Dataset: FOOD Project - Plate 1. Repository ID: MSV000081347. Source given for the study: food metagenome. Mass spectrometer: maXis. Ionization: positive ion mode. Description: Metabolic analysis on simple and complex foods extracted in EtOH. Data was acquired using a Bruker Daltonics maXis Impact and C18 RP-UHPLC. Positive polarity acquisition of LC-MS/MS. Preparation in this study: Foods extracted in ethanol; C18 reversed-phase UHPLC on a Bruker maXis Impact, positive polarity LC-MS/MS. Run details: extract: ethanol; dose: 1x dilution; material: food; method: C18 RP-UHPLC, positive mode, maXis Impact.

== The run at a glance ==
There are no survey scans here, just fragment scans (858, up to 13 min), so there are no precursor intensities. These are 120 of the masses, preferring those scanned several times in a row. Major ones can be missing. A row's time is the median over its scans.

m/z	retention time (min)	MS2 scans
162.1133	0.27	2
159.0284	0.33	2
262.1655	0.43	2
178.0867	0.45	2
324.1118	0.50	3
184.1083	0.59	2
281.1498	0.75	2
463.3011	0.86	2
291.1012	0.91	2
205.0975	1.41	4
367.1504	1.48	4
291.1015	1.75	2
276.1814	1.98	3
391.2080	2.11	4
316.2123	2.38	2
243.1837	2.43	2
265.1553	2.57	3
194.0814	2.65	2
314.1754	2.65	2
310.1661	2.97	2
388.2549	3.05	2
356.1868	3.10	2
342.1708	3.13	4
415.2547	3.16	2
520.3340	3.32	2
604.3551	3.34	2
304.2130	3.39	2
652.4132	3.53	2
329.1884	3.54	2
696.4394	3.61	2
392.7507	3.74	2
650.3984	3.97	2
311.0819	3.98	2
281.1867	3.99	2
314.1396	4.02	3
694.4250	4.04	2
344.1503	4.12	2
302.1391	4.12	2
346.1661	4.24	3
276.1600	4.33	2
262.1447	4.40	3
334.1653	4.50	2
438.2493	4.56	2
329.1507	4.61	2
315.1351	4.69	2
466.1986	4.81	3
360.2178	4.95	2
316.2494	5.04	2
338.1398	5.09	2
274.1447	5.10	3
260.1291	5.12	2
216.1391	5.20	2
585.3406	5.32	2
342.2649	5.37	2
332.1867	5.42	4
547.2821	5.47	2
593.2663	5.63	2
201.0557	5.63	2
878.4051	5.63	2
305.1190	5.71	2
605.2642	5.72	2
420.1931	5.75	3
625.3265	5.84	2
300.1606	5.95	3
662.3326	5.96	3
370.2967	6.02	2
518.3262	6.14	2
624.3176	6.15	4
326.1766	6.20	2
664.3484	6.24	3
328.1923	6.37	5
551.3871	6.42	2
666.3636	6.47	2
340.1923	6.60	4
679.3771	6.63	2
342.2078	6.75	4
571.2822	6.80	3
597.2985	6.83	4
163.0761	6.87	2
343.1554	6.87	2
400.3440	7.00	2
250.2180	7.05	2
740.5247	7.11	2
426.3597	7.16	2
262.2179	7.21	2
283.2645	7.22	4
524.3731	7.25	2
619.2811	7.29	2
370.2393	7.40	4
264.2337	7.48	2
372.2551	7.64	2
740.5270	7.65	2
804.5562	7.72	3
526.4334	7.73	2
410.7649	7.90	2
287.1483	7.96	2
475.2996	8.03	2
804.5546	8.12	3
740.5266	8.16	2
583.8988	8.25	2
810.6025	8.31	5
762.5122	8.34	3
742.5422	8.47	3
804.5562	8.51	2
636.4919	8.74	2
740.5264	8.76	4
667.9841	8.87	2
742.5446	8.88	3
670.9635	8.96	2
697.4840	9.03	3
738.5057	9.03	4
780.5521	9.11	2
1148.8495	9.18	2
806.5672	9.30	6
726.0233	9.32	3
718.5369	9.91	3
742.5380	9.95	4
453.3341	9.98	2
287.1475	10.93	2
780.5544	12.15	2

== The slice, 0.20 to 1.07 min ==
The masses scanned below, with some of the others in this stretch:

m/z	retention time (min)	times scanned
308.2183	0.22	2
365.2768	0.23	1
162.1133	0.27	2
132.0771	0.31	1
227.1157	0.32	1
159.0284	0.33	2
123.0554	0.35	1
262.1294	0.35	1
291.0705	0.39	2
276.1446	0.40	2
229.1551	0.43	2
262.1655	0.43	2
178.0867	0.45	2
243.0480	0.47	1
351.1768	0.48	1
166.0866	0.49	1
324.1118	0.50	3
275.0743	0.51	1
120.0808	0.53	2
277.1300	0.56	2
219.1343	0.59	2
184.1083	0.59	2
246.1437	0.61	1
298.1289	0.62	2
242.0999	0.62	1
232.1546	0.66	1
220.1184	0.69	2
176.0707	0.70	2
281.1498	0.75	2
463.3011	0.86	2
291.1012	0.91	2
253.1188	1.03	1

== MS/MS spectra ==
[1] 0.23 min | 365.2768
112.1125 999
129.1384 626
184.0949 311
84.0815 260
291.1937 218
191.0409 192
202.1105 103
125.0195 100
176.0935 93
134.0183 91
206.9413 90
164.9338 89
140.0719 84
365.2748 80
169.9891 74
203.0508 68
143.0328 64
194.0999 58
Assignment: Fragments with one fitting formula: 140.0719 C7H10NO2+, 129.1384 C7H17N2+, 112.1125 C7H14N+, 84.0815 C5H10N+. Possible markers: 84.0815 (lysine or pipecolate immonium). Formula: undetermined. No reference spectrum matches.

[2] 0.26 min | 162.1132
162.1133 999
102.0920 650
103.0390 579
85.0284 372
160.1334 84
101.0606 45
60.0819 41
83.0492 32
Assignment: The ion is C7H16NO3+.
Peak assignments: 60.0819 C3H10N+; 83.0492 C5H7O+; 85.0284 C4H5O2+; 101.0606 C5H9O2+ (loss of C2H7NO); 102.0920 C5H12NO+ (loss of C2H4O2); 103.0390 C4H7O3+ (loss of C3H9N); 162.1133 C7H16NO3+ (precursor)

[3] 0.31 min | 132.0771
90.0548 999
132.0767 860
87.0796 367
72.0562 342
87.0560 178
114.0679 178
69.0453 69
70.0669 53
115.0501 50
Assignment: Putatively Creatine (C4H9N3O2, [M+H]+): CN(CC(=O)O)C(=N)N.
Peak assignments: 69.0453 C3H5N2+ (loss of CH5NO2); 87.0560 C3H7N2O+ (loss of CH3NO); 90.0548 C3H8NO2+ (loss of CH2N2); 132.0767 C4H10N3O2+ (precursor)

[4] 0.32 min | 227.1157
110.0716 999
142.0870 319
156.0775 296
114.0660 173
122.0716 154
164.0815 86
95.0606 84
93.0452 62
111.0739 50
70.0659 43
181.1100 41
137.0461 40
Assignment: Level 3: C9H14N4O3 | [M+H]+ | Carnosine or isomer | NCCC(=O)NC(Cc1cnc[nH]1)C(=O)O.
Peak assignments: 93.0452 C5H5N2+; 95.0606 C5H7N2+; 110.0716 C5H8N3+; 122.0716 C6H8N3+; 156.0775 C6H10N3O2+ (loss of C3H5NO); 164.0815 C8H10N3O+ (loss of CH5NO2); 181.1100 C8H13N4O+ (loss of CH2O2)

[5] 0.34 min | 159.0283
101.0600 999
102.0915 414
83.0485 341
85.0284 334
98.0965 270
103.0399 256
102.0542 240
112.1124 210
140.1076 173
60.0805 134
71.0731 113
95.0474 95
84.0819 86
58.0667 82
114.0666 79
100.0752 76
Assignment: Precursor loses C2H2O3 to 85.0284. Fragments with one fitting formula: 103.0399 C4H7O3+, 85.0284 C4H5O2+. Possible markers: 85.0284 (the acylcarnitine marker). Formula: undetermined. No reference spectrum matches.

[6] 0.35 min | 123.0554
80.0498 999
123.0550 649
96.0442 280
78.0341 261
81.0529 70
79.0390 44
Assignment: Nicotinamide, NC(=O)c1cccnc1; C6H6N2O, [M+H]+. No standard was run.
Structure candidates for C6H6N2O [M+H]+, most likely first: 0.91 Nicotinamide, NC(=O)c1cccnc1; 0.09 none of these
Peak assignments: 78.0341 C5H4N+ (loss of CH3NO); 80.0498 C5H6N+ (loss of HNCO); 96.0442 C5H6NO+ (loss of HCN); 123.0550 C6H7N2O+ (precursor)

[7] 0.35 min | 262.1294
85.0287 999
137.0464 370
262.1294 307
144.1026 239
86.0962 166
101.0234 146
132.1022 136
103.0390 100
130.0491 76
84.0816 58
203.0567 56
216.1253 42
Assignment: Level 3: CAR 4:1;O2 | C11H19NO6 | [M+H]+. The places of the oxygens and of any double bond are not determined.
Peak assignments: 84.0816 C5H10N+; 85.0287 C4H5O2+; 86.0962 C5H12N+; 101.0234 C4H5O3+; 103.0390 C4H7O3+; 130.0491 C5H8NO3+; 132.1022 C6H14NO2+; 137.0464 C7H7NO2+•; 144.1026 C7H14NO2+; 203.0567 C8H11O6+ (loss of C3H9N); 262.1294 C11H20NO6+ (precursor)

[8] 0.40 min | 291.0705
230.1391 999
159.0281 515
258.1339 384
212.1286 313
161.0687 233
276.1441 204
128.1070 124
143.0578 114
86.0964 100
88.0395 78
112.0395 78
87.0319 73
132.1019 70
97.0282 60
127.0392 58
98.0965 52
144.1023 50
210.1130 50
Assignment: The ion is C10H12N4NaO5+. Some main peaks are unassigned, so the spectrum may be mixed.

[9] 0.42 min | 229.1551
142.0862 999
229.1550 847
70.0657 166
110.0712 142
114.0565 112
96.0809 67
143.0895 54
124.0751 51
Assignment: Tentatively Tmap, CC(C(=O)N1CCCC1C(=O)[O-])[N+](C)(C)C (C11H21N2O3, [M]+).
Structure candidates, most likely first: 0.67 Tmap, CC(C(=O)N1CCCC1C(=O)[O-])[N+](C)(C)C as [M]+; 0.03 C[N+](C)(C)CCC(=O)N1CCCC1C(=O)O as [M]+ (in silico); 0.30 none of these
Peak assignments: 70.0657 C4H8N+; 96.0809 C6H10N+; 124.0751 C7H10NO+; 142.0862 C7H12NO2+ (loss of C4H9NO); 229.1550 C11H21N2O3+ (precursor)

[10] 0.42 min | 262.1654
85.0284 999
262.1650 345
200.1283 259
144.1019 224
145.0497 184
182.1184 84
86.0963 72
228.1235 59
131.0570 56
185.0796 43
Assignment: acylcarnitine; CAR 5:0;O; C12H23NO5; [M+H]+. The places of the oxygens and of any double bond are not determined.
Peak assignments: 85.0284 C4H5O2+; 86.0963 C5H12N+; 144.1019 C7H14NO2+; 145.0497 C6H9O4+; 182.1184 C10H16NO2+; 200.1283 C10H18NO3+ (loss of C2H6O2); 228.1235 C11H18NO4+; 262.1650 C12H24NO5+ (precursor)

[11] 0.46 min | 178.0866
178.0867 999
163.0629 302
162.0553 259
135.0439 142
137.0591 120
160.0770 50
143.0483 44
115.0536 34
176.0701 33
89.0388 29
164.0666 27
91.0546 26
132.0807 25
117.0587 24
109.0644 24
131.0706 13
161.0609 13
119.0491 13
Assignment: The ion is C10H12NO2+.
Peak assignments: 89.0388 C7H5+ (loss of C3H7NO2); 91.0546 C7H7+ (loss of C3H5NO2); 109.0644 C7H9O+ (loss of C3H3NO); 115.0536 C9H7+ (loss of CH5NO2); 119.0491 C8H7O+ (loss of C2H5NO); 132.0807 C9H10N+ (loss of CH2O2); 135.0439 C8H7O2+ (loss of C2H5N); 137.0591 C8H9O2+ (loss of C2H3N); 160.0770 C10H10NO+ (loss of H2O); 161.0609 C10H9O2+ (loss of NH3); 162.0553 C9H8NO2+ (loss of CH4); 163.0629 C9H9NO2+•; 178.0867 C10H12NO2+ (precursor)

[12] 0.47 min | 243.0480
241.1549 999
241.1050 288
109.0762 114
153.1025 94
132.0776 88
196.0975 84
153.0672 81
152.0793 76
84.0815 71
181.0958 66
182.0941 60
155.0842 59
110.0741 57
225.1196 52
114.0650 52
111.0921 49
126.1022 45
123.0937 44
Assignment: Formula: undetermined. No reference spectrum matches.

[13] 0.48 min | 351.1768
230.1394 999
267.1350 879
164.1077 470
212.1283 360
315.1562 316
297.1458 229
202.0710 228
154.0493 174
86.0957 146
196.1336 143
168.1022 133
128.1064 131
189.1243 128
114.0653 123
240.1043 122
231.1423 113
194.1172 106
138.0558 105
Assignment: C14H27N2O8+; most likely C14H26N2O8 as [M+H]+. No structure assigned. Likely class: Carboxylic acids and derivatives.
Structure candidates for C14H26N2O8 [M+H]+, most likely first: 0.10 CC(C)CC(NCC(=O)C(O)C(O)C(O)CO)C(=O)NCC(=O)O (in silico); 0.04 CCC(C)C(NCC(=O)C(O)C(O)C(O)CO)C(=O)NCC(=O)O (in silico); 0.86 none of these
Peak assignments: 86.0957 C5H12N+; 128.1064 C7H14NO+; 138.0558 C7H8NO2+; 154.0493 C7H8NO3+; 164.1077 C10H14NO+; 168.1022 C9H14NO2+; 189.1243 C8H17N2O3+; 194.1172 C11H16NO2+; 196.1336 C11H18NO2+; 202.0710 C8H12NO5+; 212.1283 C11H18NO3+; 230.1394 C11H20NO4+; 267.1350 C13H19N2O4+; 297.1458 C14H21N2O5+ (loss of 3 H2O); 315.1562 C14H23N2O6+ (loss of 2 H2O)

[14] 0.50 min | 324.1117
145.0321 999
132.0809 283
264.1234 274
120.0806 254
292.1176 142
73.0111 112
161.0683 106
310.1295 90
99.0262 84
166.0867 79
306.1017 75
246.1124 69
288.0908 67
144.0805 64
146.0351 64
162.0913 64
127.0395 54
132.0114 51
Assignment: Tentative composition C12H22NO7S+.
Structure candidates for C12H21NO7S [M+H]+, most likely first: 0.41 C=CCSCC(NCC(=O)C(O)C(O)C(O)CO)C(=O)O; 0.08 C=CCSCC(NCC1(O)OCC(O)C(O)C1O)C(=O)O; 0.03 C=CCSCC(NC1(CO)OC(CO)C(O)C1O)C(=O)O; 0.48 none of these
Peak assignments: 73.0111 C3H5S+; 99.0262 C5H7S+; 120.0806 C8H10N+; 127.0395 C6H7O3+; 132.0114 C4H6NO2S+; 132.0809 C9H10N+; 144.0805 C10H10N+; 145.0321 C6H9O2S+; 162.0913 C10H12NO+; 166.0867 C9H12NO2+; 288.0908 C12H18NO5S+ (loss of 2 H2O); 306.1017 C12H20NO6S+ (loss of H2O)

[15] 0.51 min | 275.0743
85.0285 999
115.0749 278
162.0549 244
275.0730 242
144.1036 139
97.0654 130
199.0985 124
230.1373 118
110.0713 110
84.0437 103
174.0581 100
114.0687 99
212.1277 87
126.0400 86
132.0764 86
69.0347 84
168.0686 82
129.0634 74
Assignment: Fragments with one fitting formula: 97.0654 C6H9O+, 85.0285 C4H5O2+, 69.0347 C4H5O+. Formula: undetermined. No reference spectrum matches.

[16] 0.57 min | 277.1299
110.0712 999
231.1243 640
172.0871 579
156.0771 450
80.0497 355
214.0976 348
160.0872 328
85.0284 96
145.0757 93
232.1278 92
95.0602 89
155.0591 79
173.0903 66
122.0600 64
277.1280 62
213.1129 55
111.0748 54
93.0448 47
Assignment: Likely O=C(CCn1cccc1)NC(Cc1cnc[nH]1)C(=O)O (C13H16N4O3, [M+H]+).
Structure candidates for C13H16N4O3 [M+H]+, most likely first: 0.75 O=C(CCn1cccc1)NC(Cc1cnc[nH]1)C(=O)O; 0.25 none of these
Peak assignments: 80.0497 C5H6N+ from *Cn1cccc1; 85.0284 C4H5O2+; 93.0448 C5H5N2+; 95.0602 C5H7N2+; 110.0712 C5H8N3+ histidine immonium; 122.0600 C7H8NO+ from *C(=O)CCn1cccc1; 145.0757 C9H9N2+; 156.0771 C6H10N3O2+ from *NC(Cc1cnc[nH]1)C(=O)O; 160.0872 C9H10N3+; 172.0871 C10H10N3+; 213.1129 C12H13N4+ (loss of CH2O2 + H2O); 214.0976 C12H12N3O+ (loss of CH5NO2); 231.1243 C12H15N4O+ (loss of CH2O2); 277.1280 C13H17N4O3+ (precursor)

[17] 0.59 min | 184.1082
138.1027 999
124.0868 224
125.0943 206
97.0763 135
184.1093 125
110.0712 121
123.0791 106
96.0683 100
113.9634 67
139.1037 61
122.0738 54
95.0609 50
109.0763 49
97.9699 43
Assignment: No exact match. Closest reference: alpha-Methylhistidine, CC(N)(Cc1c[nH]cn1)C(=O)O ([M+H]+ 170.0924), shifted by +14.0157 (+CH2). (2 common, 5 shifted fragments) That gives C8H13N3O2 ([M+H]+). The formula is firmer than the structure.
Peak assignments: 95.0609 C5H7N2+ (loss of C3H7NO2); 97.0763 C5H9N2+ (loss of C3H5NO2); 109.0763 C6H9N2+ (loss of C2H5NO2); 124.0868 C6H10N3+ (loss of C2H4O2); 138.1027 C7H12N3+ (loss of CH2O2); 184.1093 C8H14N3O2+ (precursor)

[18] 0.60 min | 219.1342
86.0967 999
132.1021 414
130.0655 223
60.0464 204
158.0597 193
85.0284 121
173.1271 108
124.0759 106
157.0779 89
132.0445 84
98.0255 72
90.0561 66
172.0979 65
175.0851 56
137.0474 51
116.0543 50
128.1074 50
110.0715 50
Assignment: C9H19N2O4+; most likely C9H18N2O4 as [M+H]+. No structure assigned.
Peak assignments: 85.0284 C4H5O2+; 86.0967 C5H12N+; 90.0561 C3H8NO2+; 124.0759 C7H10NO+; 128.1074 C7H14NO+ (loss of C2H5NO3); 130.0655 C9H8N+; 132.1021 C6H14NO2+ (loss of C3H5NO2); 172.0979 C8H14NO3+ (loss of CH5NO)

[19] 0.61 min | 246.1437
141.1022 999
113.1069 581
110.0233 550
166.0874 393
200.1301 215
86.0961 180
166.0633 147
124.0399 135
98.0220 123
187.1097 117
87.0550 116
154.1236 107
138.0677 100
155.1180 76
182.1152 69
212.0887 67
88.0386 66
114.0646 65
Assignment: Tentatively Asn-Leu, CC(C)CC(NC(=O)C(N)CC(N)=O)C(=O)O or a related isomer (C10H19N3O4, [M+H]+).
Peak assignments: 86.0961 C5H12N+; 87.0550 C3H7N2O+; 88.0386 C3H6NO2+; 110.0233 C5H4NO2+; 113.1069 C6H13N2+; 124.0399 C6H6NO2+; 138.0677 C8H10O2+•; 141.1022 C7H13N2O+; 154.1236 C9H16NO+ (loss of CH4N2O3); 155.1180 C8H15N2O+ (loss of C2H5NO3); 166.0633 C9H10O3+•; 166.0874 C9H12NO2+; 182.1152 C5H16N3O4+ (loss of C5H4)

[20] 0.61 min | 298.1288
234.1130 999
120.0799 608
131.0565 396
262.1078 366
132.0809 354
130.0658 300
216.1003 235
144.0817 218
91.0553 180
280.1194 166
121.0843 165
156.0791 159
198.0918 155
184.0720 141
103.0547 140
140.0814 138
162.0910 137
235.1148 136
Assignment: C14H20NO6+; most likely C14H19NO6 as [M+H]+. No structure assigned.
Structure candidates for C14H19NO6 [M+H]+, most likely first: 0.28 O=C(O)C(Cc1ccccc1)NCC1(O)OCC(O)C1O; 0.05 O=CC(NC(Cc1ccccc1)C(=O)O)C(O)C(O)CO (in silico); 0.03 O=C(O)C(Cc1ccccc1)N=CC(O)C(O)C(O)CO (in silico); 0.64 none of these
Peak assignments: 91.0553 C7H7+; 103.0547 C8H7+; 130.0658 C9H8N+; 132.0809 C9H10N+; 144.0817 C10H10N+; 162.0910 C10H12NO+; 198.0918 C13H12NO+; 234.1130 C13H16NO3+ (loss of CH2O2 + H2O); 262.1078 C14H16NO4+ (loss of 2 H2O); 280.1194 C14H18NO5+ (loss of H2O)

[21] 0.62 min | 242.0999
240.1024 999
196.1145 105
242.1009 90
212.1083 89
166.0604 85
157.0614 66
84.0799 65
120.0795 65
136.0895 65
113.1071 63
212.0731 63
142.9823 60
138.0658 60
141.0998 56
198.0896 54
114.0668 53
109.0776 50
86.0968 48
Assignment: The ion is C9H17NNaO5+. Another ion of the same compound would help confirm this. Some main peaks are unassigned, so the spectrum may be mixed.

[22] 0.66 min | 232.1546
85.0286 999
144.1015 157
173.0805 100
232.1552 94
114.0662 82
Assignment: acylcarnitine; CAR 4:0; C11H21NO4; [M+H]+.
Peak assignments: 85.0286 C4H5O2+; 144.1015 C7H14NO2+ (loss of C4H8O2); 173.0805 C8H13O4+ (loss of C3H9N); 232.1552 C11H22NO4+ (precursor)

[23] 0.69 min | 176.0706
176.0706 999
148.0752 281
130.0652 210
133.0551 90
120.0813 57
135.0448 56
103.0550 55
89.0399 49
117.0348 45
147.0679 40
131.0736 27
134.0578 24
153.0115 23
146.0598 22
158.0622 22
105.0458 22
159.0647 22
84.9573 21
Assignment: C10H10NO2+; most likely C10H9NO2 as [M+H]+. No structure assigned.
Peak assignments: 103.0550 C8H7+ (loss of C2H3NO2); 117.0348 C8H5O+ (loss of C2H5NO); 120.0813 C8H10N+ (loss of C2O2); 130.0652 C9H8N+ (loss of CH2O2); 135.0448 C8H7O2+ (loss of C2H3N); 146.0598 C9H8NO+ (loss of CH2O); 147.0679 C9H9NO+•; 148.0752 C9H10NO+ (loss of CO); 176.0706 C10H10NO2+ (precursor)

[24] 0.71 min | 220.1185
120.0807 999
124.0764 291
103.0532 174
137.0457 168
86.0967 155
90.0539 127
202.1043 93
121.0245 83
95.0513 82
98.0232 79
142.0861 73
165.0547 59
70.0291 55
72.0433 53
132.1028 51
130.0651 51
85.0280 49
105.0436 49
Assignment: Likely pantothenic acid, CC(C)(CO)C(O)C(=O)NCCC(=O)O (C9H17NO5, [M+H]+).
Structure candidates for C9H17NO5 [M+H]+, most likely first: 0.84 pantothenic acid, CC(C)(CO)C(O)C(=O)NCCC(=O)O; 0.16 none of these
Peak assignments: 70.0291 C3H4NO+; 85.0280 C4H5O2+; 86.0967 C5H12N+; 98.0232 C4H4NO2+; 120.0807 C8H10N+; 124.0764 C7H10NO+; 130.0651 C9H8N+; 132.1028 C6H14NO2+ (loss of C3H4O3); 137.0457 C4H9O5+ (loss of C5H9N); 142.0861 C7H12NO2+ (loss of C2H6O3)

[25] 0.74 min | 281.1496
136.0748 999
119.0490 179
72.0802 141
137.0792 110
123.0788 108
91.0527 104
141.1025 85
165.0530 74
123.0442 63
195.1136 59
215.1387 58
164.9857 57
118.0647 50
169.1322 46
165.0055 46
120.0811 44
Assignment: The ion is C14H21N2O4+. This scan alone may not settle the call.

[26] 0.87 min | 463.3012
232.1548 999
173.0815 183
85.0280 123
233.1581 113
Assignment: The ion is C22H43N2O8+.
Peak assignments: 85.0280 C4H5O2+; 173.0815 C8H13O4+; 232.1548 C11H22NO4+

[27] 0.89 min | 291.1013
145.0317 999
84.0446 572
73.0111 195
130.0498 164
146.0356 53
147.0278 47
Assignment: C11H18N2O5S, seen as [M+H]+. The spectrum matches Glutamyl-S-allylcysteine, C=CCSCC(NC(=O)CCC(N)C(=O)O)C(=O)O (MSI level 2).
Peak assignments: 73.0111 C3H5S+; 84.0446 C4H6NO+; 130.0498 C5H8NO3+ from *C(=O)CCC(N)C(=O)O; 145.0317 C6H9O2S+ from *C(CSCC=C)C(=O)O

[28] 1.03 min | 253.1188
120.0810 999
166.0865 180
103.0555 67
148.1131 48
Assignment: Tentatively Ser-phe, NC(CO)C(=O)NC(Cc1ccccc1)C(=O)O or a related isomer (C12H16N2O4, [M+H]+). Likely class: Carboxylic acids and derivatives.
Peak assignments: 103.0555 C8H7+; 120.0810 C8H10N+; 148.1131 C10H14N+; 166.0865 C9H12NO2+ (loss of C3H5NO2)

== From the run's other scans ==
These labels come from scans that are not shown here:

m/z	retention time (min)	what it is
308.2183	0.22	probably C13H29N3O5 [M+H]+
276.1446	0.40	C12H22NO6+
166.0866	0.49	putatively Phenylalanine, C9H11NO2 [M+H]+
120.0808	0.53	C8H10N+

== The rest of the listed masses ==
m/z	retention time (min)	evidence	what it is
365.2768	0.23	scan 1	unknown
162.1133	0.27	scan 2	C7H16NO3+
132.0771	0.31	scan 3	putatively Creatine, C4H9N3O2 [M+H]+
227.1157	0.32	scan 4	tentatively Carnosine or an isomer, C9H14N4O3 [M+H]+
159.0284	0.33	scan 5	unknown
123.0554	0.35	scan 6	Nicotinamide, C6H6N2O [M+H]+
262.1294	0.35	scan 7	CAR 4:1;O2, C11H19NO6 [M+H]+
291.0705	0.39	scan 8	probably C10H12N4NaO5+ (the spectrum may be mixed)
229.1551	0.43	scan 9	tentatively Tmap, C11H21N2O3 [M]+
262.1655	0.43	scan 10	CAR 5:0;O, C12H23NO5 [M+H]+
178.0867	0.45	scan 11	C10H12NO2+
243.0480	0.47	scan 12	unknown
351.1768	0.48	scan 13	probably C14H26N2O8 [M+H]+
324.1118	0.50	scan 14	tentatively C12H22NO7S+
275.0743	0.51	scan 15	unknown
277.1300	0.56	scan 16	likely O=C(CCn1cccc1)NC(Cc1cnc[nH]1)C(=O)O, C13H16N4O3 [M+H]+
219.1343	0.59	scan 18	probably C9H18N2O4 [M+H]+
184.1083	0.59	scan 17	probably C8H13N3O2 [M+H]+
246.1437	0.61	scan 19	tentatively Asn-Leu or an isomer, C10H19N3O4 [M+H]+
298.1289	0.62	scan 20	probably C14H19NO6 [M+H]+
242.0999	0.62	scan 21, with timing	probably [M+Na]+ of the molecule that gives 220.1184 (likely pantothenic acid)
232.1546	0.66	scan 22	CAR 4:0, C11H21NO4 [M+H]+
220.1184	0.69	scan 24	likely pantothenic acid, C9H17NO5 [M+H]+
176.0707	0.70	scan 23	probably C10H9NO2 [M+H]+
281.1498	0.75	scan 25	probably C14H21N2O4+
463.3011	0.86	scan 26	C22H43N2O8+
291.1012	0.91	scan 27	putatively Glutamyl-S-allylcysteine, C11H18N2O5S [M+H]+
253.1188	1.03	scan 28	tentatively Ser-phe or an isomer, C12H16N2O4 [M+H]+

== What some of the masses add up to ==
- At 0.69 min, 2 masses probably come from one molecule, likely pantothenic acid (C9H17NO5): 220.1184 [M+H]+ and 242.0999 [M+Na]+.